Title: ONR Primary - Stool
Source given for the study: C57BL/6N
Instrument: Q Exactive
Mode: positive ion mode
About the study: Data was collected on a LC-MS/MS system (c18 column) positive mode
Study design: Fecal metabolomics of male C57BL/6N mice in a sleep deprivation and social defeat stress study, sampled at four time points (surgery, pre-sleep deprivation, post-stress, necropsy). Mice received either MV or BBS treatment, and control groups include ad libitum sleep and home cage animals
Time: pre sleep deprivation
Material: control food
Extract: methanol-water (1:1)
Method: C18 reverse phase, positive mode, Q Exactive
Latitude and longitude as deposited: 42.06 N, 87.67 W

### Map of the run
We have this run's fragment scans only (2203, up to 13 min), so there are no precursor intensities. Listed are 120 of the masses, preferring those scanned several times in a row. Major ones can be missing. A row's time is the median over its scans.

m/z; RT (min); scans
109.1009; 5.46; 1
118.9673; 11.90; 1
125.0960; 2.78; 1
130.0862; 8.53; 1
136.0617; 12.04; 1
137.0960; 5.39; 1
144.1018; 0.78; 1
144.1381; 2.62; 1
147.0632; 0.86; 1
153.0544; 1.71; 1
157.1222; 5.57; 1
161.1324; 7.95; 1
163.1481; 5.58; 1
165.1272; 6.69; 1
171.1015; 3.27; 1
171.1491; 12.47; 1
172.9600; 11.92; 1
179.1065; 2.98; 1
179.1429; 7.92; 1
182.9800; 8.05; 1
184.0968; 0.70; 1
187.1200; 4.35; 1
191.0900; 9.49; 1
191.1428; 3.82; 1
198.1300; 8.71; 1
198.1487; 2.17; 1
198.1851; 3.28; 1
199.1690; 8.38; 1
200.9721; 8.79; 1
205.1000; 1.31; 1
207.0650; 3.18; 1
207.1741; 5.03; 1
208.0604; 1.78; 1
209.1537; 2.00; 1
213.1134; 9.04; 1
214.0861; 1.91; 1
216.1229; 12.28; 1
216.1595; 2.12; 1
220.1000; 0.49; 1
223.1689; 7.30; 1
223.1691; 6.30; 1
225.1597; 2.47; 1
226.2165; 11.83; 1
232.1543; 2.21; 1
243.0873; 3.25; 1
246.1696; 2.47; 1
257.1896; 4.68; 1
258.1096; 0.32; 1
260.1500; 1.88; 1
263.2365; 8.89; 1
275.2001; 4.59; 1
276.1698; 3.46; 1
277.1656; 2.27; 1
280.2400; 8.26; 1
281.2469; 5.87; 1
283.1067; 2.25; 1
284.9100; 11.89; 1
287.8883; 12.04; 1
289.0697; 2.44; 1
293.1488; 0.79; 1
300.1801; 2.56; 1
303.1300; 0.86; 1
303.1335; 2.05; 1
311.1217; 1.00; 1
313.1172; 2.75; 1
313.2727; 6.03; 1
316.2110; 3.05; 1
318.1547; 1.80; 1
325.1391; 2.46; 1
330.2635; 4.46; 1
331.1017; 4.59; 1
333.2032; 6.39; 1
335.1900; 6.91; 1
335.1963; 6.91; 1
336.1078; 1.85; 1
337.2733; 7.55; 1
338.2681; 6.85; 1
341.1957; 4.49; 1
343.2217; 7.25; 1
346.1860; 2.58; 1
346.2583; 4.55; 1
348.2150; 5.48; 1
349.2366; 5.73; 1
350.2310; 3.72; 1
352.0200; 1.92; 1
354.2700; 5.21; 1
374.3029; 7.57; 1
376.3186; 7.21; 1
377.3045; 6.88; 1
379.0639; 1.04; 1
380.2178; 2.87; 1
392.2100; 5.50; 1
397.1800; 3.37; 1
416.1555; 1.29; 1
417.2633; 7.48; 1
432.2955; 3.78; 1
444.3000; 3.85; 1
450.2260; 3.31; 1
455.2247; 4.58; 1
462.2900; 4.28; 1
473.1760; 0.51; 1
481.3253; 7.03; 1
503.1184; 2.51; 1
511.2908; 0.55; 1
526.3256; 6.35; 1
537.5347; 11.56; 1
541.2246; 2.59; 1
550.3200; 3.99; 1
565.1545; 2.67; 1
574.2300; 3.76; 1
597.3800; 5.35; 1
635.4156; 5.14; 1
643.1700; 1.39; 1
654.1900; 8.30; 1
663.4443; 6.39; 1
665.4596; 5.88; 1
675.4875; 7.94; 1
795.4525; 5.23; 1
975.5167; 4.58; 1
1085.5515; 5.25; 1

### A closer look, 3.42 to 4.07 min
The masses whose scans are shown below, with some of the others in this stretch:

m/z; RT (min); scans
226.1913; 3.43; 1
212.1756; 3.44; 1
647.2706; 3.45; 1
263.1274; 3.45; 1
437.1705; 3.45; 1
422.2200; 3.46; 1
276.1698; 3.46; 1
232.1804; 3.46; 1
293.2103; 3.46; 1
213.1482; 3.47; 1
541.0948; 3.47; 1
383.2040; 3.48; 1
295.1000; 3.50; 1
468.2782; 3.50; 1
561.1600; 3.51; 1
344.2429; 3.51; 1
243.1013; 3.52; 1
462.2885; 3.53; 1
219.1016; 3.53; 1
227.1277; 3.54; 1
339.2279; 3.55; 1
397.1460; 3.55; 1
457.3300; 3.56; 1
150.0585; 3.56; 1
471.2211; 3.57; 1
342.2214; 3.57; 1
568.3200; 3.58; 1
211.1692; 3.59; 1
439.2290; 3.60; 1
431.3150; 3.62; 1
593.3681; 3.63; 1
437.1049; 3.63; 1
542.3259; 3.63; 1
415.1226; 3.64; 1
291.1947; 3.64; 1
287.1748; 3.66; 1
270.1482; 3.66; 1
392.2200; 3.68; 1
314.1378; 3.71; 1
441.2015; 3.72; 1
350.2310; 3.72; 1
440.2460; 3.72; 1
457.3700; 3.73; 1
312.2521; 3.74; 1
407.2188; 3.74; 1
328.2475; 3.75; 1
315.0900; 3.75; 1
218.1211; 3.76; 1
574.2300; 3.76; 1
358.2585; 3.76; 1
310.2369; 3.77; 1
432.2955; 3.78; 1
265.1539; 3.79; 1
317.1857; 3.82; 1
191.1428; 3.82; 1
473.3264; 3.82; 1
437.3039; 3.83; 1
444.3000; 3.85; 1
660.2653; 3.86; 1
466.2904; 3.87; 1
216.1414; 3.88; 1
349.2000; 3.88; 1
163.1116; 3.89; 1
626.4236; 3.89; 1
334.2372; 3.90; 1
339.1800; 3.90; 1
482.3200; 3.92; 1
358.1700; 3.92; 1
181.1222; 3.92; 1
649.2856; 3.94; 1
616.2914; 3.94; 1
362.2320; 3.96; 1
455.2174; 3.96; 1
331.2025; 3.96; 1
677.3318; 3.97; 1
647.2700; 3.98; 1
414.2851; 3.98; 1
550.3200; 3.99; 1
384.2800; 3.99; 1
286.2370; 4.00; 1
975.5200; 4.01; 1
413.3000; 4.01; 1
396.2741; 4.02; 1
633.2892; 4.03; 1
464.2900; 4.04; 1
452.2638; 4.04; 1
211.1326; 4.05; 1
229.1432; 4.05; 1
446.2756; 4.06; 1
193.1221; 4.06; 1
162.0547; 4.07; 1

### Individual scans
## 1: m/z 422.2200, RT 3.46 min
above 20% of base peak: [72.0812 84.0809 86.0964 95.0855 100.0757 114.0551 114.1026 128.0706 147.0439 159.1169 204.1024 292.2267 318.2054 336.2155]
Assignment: Small ions: 128.0706 C6H10NO2+, 114.0551 C5H8NO2+, 100.0757 C5H10NO+, 84.0809 C5H10N+, 72.0812 C4H10N+. Ranked ion formulas (unconfirmed): C19H36NO7S+ 0.41. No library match.

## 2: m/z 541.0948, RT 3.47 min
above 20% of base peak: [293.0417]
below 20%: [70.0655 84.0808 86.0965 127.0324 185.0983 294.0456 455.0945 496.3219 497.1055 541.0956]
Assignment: Likely O=C(O)CC(=O)OCC1OC(Oc2cc(O)c3c(=O)cc(-c4ccc(O)cc4)oc3c2)C(O)C(O)C1O or a close isomer (C24H22O13, [M+Na]+).
Possible structures for C24H22O13 [M+Na]+ (probability): 0.12 O=C(O)CC(=O)OCC1OC(Oc2cc(O)c3c(=O)cc(-c4ccc(O)cc4)oc3c2)C(O)C(O)C1O; 0.06 Malonylgenistin, O=C(O)CC(=O)OCC1OC(Oc2cc(O)c3c(=O)c(-c4ccc(O)cc4)coc3c2)C(O)C(O)C1O; 0.82 something else

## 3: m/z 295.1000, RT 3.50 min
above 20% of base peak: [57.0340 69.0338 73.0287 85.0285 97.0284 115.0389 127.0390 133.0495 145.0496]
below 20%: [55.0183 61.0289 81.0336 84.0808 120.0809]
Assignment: Small ions: 133.0495 C5H9O4+, 115.0389 C5H7O3+, 97.0284 C5H5O2+, 85.0285 C4H5O2+, 73.0287 C3H5O2+. No formula scored well. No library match.

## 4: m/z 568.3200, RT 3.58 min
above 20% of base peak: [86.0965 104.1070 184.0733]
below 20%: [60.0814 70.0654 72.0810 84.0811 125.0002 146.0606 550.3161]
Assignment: Small ions: 104.1070 C5H14NO+, 86.0965 C5H12N+, 84.0811 C5H10N+, 70.0654 C4H8N+. No formula scored well. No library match.

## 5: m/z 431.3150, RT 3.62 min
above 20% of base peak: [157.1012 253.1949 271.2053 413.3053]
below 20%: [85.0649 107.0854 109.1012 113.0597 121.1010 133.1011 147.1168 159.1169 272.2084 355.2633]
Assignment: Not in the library, but it fragments like diosgenin (CC1CCC2(OC1)OC1CC3C4CC=C5CC(O)CCC5(C)C4CCC3(C)C1C2C) offset by +15.9949 = +O. So [M+H]+ of C27H42O4. Probably an extra oxygen (hydroxylated or oxidized form); the site is not known. The scaffold is a hypothesis.

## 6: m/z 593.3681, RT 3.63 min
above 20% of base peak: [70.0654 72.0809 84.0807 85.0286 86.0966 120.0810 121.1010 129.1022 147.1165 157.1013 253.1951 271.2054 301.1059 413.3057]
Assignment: Mass differences fit C6H12O6 to 413.3057. Small ions: 157.1013 C12H13+, 86.0966 C5H12N+, 85.0286 C4H5O2+, 84.0807 C5H10N+, 70.0654 C4H8N+. Ranked ion formulas (unconfirmed): C34H49N4O5+ 0.09. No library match.

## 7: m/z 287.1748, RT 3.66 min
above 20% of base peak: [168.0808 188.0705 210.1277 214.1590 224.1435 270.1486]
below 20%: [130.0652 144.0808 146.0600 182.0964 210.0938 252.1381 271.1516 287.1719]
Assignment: Mass differences fit NH3 to 270.1486. Peaks explained: 270.1486 C17H20NO2+, 224.1435 C16H18N+, 210.1277 C15H16N+, 168.0808 C12H10N+. Likely CCCCCC1NC(C(=O)O)Cc2c1[nH]c1ccccc21 (C17H22N2O2, [M+H]+). Likely class: Harmala alkaloids.
Possible structures for C17H22N2O2 [M+H]+ (probability): 0.70 CCCCCC1NC(C(=O)O)Cc2c1[nH]c1ccccc21; 0.30 something else

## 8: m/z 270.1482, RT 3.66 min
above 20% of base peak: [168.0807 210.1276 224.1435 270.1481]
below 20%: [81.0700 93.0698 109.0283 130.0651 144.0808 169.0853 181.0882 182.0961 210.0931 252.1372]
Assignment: Comes out with scan 7, and the two masses fit one molecule, C17H22N2O2, as [M+H]+ there and [M+H-NH3]+ here. That would make the ion C17H20NO2+.

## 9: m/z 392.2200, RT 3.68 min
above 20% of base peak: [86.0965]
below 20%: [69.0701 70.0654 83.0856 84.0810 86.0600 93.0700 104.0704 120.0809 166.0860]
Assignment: Small ions: 120.0809 C8H10N+, 104.0704 C4H10NO2+, 86.0965 C5H12N+, 84.0810 C5H10N+, 69.0701 C5H9+. Ranked ion formulas (unconfirmed): C25H30NO3+ 0.13. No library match.

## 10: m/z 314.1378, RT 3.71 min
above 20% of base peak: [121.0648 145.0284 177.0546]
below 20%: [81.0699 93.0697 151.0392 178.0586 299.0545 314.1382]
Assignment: Assigned ions: 177.0546 C10H9O3+, 145.0284 C9H5O2+, 121.0648 C8H9O+. The ion is C18H20NO4+. Likely class: Phenols.

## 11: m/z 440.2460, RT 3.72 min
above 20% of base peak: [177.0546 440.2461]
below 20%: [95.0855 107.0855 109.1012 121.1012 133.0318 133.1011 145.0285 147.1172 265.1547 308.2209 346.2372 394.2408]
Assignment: C23H38NO5S+; most likely C23H37NO5S as [M+H]+. No structure assigned.

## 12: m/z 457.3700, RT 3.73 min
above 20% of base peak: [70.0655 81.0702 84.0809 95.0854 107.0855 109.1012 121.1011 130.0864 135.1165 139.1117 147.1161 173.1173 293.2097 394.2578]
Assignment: Small ions: 139.1117 C9H15O+, 130.0864 C6H12NO2+, 109.1012 C8H13+, 95.0854 C7H11+, 84.0809 C5H10N+. No formula scored well. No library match.

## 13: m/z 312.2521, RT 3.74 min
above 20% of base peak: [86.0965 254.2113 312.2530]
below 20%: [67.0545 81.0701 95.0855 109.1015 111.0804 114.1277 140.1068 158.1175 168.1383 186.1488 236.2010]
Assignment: Tentative composition C18H34NO3+.

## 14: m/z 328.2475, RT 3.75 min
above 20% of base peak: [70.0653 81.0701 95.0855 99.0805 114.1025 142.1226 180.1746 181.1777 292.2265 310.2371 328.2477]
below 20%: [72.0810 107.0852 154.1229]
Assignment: Assigned product ions: 310.2371 C18H32NO3+, 180.1746 C12H22N+, 142.1226 C8H16NO+, 70.0653 C4H8N+. The ion is C18H34NO4+.

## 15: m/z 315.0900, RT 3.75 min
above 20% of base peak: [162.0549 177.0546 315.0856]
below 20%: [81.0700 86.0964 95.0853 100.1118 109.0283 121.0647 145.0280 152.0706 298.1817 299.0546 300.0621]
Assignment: Small ions: 121.0647 C8H9O+, 109.0283 C6H5O2+, 95.0853 C7H11+, 86.0964 C5H12N+, 81.0700 C6H9+. No formula scored well. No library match.

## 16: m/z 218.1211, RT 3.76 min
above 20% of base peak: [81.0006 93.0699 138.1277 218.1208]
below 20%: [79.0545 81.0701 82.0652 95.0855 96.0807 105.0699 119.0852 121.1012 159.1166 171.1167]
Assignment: Fragment formulas: 138.1277 C9H16N+, 93.0699 C7H9+, 81.0006 CH5O2S+. Tentative composition C10H20NO2S+.
Possible structures for C10H19NO2S [M+H]+ (probability): 0.44 9-methylsulfonylnonanenitrile, CS(=O)(=O)CCCCCCCCC#N; 0.56 something else

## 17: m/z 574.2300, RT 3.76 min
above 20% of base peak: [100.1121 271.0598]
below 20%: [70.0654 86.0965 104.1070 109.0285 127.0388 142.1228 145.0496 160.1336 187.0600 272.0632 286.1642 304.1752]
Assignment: Small ions: 145.0496 C6H9O4+, 142.1228 C8H16NO+, 127.0388 C6H7O3+, 109.0285 C6H5O2+, 100.1121 C6H14N+. No formula scored well. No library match.

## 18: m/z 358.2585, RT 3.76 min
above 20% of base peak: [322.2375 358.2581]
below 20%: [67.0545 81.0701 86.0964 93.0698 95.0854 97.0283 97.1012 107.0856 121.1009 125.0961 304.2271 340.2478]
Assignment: Assigned product ions: 340.2478 C19H34NO4+, 322.2375 C19H32NO3+, 304.2271 C19H30NO2+, 121.1009 C9H13+. C19H36NO5+; most likely C19H35NO5 as [M+H]+. No structure assigned.

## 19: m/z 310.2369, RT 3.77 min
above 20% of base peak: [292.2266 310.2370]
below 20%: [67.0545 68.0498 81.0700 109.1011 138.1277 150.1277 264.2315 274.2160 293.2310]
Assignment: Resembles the [M+H]+ spectrum of FA 18:3;O2 (m/z 311.2217); the precursor differs by +HN -O. That gives C18H31NO3 ([M+H]+). The formula is firmer than the structure.

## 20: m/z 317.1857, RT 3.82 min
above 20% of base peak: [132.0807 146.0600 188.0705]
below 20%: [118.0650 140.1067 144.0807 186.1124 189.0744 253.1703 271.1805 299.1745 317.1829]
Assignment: Assigned product ions: 188.0705 C11H10NO2+, 146.0600 C9H8NO+, 144.0807 C10H10N+, 132.0807 C9H10N+. C18H25N2O3+; most likely C18H24N2O3 as [M+H]+. No structure assigned.

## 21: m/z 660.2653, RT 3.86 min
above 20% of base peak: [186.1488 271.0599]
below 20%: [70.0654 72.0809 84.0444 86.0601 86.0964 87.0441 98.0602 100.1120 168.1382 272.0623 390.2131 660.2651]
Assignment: Small ions: 168.1382 C10H18NO+, 100.1120 C6H14N+, 98.0602 C5H8NO+, 86.0964 C5H12N+, 70.0654 C4H8N+. Ranked ion formulas (unconfirmed): C33H42NO13+ 0.30. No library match.

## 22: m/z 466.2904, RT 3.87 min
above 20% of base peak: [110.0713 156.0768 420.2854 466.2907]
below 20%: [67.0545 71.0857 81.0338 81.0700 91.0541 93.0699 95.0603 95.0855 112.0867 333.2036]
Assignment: Tentative composition C24H40N3O6+.

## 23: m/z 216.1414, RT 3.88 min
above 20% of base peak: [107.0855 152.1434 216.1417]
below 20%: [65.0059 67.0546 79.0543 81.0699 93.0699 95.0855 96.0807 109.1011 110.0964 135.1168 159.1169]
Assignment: C11H22NOS+; most likely C11H21NOS as [M+H]+. No structure assigned.

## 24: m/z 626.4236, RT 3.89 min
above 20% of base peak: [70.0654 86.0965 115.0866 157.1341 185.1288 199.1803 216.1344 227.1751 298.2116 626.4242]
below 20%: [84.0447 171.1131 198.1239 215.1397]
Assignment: C30H56N7O7+; most likely C30H55N7O7 as [M+H]+. No structure assigned. Likely class: Carboxylic acids and derivatives.

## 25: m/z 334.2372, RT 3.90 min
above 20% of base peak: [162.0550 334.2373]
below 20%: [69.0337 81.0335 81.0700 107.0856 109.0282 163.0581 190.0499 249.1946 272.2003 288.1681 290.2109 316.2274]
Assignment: Peaks explained: 290.2109 C18H28NO2+, 272.2003 C18H26NO+, 162.0550 C9H8NO2+, 109.0282 C6H5O2+, 81.0700 C6H9+, 69.0337 C4H5O+. The ion is C20H32NO3+.

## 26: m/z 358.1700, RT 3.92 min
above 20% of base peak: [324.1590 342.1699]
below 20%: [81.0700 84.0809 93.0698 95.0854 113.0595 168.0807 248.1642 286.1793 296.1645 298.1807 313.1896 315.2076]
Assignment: Small ions: 113.0595 C6H9O2+, 95.0854 C7H11+, 93.0698 C7H9+, 84.0809 C5H10N+, 81.0700 C6H9+. No formula scored well. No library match.

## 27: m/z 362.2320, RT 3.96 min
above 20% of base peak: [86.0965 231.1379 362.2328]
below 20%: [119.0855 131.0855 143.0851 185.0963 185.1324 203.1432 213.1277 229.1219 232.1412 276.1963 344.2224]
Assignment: Assigned ions: 344.2224 C21H30NO3+, 231.1379 C15H19O2+, 213.1277 C15H17O+, 185.1324 C14H17+, 131.0855 C10H11+, 86.0965 C5H12N+. C21H32NO4+; most likely C21H31NO4 as [M+H]+. No structure assigned.

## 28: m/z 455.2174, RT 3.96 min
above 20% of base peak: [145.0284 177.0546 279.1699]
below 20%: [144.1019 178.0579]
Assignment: C25H31N2O6+; most likely C25H30N2O6 as [M+H]+. No structure assigned. Likely class: Cinnamic acids and derivatives.
Possible structures for C25H30N2O6 [M+H]+ (probability): 0.21 COc1cc(C=CC(=O)NCCCCCNC(=O)C=Cc2ccc(O)c(OC)c2)ccc1O (in silico); 0.79 something else

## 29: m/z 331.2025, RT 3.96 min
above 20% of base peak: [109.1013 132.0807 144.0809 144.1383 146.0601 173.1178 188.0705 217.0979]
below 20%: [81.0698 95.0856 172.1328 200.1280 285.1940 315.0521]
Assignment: Tentative composition C19H27N2O3+.

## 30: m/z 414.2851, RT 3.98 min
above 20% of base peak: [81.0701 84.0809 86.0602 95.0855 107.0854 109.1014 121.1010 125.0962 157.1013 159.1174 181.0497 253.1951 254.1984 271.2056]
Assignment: Tentative composition C22H40NO6+. Another ion of the same compound would help confirm this.

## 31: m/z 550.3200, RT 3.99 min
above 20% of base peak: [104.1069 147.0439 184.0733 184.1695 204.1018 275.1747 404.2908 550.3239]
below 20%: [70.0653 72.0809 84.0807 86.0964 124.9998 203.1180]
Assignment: Small ions: 104.1069 C5H14NO+, 86.0964 C5H12N+, 72.0809 C4H10N+, 70.0653 C4H8N+. No formula scored well. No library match.

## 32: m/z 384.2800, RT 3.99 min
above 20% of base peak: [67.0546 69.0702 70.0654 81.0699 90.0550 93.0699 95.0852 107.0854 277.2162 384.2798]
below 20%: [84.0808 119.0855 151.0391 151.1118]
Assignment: Small ions: 107.0854 C8H11+, 95.0852 C7H11+, 90.0550 C3H8NO2+, 81.0699 C6H9+, 70.0654 C4H8N+. No formula scored well. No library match.

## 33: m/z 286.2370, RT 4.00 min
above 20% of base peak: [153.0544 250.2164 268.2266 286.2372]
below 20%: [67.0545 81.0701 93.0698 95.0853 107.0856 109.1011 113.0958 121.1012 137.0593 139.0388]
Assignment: The ion is C16H32NO3+.

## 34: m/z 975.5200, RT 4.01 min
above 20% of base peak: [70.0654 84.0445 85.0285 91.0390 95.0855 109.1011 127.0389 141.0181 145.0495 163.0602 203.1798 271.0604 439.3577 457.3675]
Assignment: Small ions: 141.0181 C6H5O4+, 95.0855 C7H11+, 85.0285 C4H5O2+, 84.0445 C4H6NO+, 70.0654 C4H8N+. No formula scored well. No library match.

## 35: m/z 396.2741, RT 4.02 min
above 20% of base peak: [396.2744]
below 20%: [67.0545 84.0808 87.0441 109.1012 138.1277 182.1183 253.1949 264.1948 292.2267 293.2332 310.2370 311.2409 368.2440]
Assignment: Tentative composition C22H38NO5+.

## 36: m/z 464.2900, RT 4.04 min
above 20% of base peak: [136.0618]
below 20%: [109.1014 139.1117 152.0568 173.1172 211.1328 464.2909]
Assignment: Small ions: 173.1172 C9H17O3+, 139.1117 C9H15O+, 136.0618 C5H6N5+. No formula scored well. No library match.

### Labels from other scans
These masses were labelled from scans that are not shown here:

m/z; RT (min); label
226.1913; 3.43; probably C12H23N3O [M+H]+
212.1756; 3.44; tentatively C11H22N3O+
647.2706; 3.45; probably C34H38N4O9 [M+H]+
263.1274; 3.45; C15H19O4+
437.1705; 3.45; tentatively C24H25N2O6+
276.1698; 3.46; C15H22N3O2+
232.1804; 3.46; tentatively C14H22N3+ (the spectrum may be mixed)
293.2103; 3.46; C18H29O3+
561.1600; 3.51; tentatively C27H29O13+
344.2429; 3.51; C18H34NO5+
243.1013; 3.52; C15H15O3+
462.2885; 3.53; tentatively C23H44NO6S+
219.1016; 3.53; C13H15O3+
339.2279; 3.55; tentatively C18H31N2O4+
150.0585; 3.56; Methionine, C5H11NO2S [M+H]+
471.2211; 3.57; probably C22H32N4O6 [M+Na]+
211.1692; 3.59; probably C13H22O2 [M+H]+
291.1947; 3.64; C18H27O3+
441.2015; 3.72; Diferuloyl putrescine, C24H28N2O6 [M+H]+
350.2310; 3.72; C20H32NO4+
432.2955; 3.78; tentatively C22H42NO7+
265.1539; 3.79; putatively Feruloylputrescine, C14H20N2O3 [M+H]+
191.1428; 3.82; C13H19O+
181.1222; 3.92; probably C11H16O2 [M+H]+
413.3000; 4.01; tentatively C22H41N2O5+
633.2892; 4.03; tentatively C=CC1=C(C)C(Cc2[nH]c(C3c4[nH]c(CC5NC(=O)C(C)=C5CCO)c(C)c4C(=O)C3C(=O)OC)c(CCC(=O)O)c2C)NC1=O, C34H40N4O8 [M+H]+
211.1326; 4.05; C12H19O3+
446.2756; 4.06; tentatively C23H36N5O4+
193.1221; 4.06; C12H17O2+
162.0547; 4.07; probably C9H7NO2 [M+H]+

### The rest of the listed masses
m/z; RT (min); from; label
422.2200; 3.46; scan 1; not assigned
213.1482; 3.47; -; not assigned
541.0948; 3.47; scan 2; likely O=C(O)CC(=O)OCC1OC(Oc2cc(O)c3c(=O)cc(-c4ccc(O)cc4)oc3c2)C(O)C(O)C1O or an isomer, C24H22O13 [M+Na]+
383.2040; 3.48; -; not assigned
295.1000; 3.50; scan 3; not assigned
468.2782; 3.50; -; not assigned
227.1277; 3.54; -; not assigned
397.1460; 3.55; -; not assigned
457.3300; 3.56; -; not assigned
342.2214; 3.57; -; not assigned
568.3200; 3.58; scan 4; not assigned
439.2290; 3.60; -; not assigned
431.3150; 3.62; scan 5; probably C27H42O4 [M+H]+
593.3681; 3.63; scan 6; not assigned
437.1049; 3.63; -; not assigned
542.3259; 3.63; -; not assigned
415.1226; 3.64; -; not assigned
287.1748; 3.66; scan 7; likely CCCCCC1NC(C(=O)O)Cc2c1[nH]c1ccccc21, C17H22N2O2 [M+H]+
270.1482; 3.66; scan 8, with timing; probably [M+H-NH3]+ of the molecule that gives 287.1748 (likely CCCCCC1NC(C(=O)O)Cc2c1[nH]c1ccccc21)
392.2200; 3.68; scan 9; not assigned
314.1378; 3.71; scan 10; C18H20NO4+
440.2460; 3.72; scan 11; probably C23H37NO5S [M+H]+
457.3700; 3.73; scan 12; not assigned
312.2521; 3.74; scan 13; tentatively C18H34NO3+
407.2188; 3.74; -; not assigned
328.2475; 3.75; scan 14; C18H34NO4+
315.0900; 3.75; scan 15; not assigned
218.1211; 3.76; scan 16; tentatively C10H20NO2S+
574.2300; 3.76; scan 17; not assigned
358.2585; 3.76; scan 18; probably C19H35NO5 [M+H]+
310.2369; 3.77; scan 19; probably C18H31NO3 [M+H]+
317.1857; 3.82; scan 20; probably C18H24N2O3 [M+H]+
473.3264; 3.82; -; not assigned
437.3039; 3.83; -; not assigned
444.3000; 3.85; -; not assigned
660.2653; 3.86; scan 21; not assigned
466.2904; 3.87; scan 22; tentatively C24H40N3O6+
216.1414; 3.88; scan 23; probably C11H21NOS [M+H]+
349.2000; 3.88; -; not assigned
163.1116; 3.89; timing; probably [M+H-H2O]+ of the molecule that gives 181.1222 (C11H16O2)
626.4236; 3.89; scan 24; probably C30H55N7O7 [M+H]+
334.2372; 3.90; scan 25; C20H32NO3+
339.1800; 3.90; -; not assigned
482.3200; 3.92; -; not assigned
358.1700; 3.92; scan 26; not assigned
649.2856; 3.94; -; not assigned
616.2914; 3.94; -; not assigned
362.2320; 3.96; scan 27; probably C21H31NO4 [M+H]+
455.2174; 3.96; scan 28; probably C25H30N2O6 [M+H]+
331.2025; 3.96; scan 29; tentatively C19H27N2O3+
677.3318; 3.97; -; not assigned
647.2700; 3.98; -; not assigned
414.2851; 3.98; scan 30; tentatively C22H40NO6+
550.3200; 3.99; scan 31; not assigned
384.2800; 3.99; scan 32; not assigned
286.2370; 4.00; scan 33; C16H32NO3+
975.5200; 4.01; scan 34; not assigned
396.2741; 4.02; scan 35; tentatively C22H38NO5+
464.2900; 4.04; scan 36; not assigned
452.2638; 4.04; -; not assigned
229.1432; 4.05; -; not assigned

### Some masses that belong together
- At 3.66 min, 2 masses probably come from one molecule, likely CCCCCC1NC(C(=O)O)Cc2c1[nH]c1ccccc21 (C17H22N2O2): 287.1748 [M+H]+ and 270.1482 [M+H-NH3]+.
- At 3.92 min, 2 masses probably come from one molecule, C11H16O2: 181.1222 [M+H]+ and 163.1116 [M+H-H2O]+.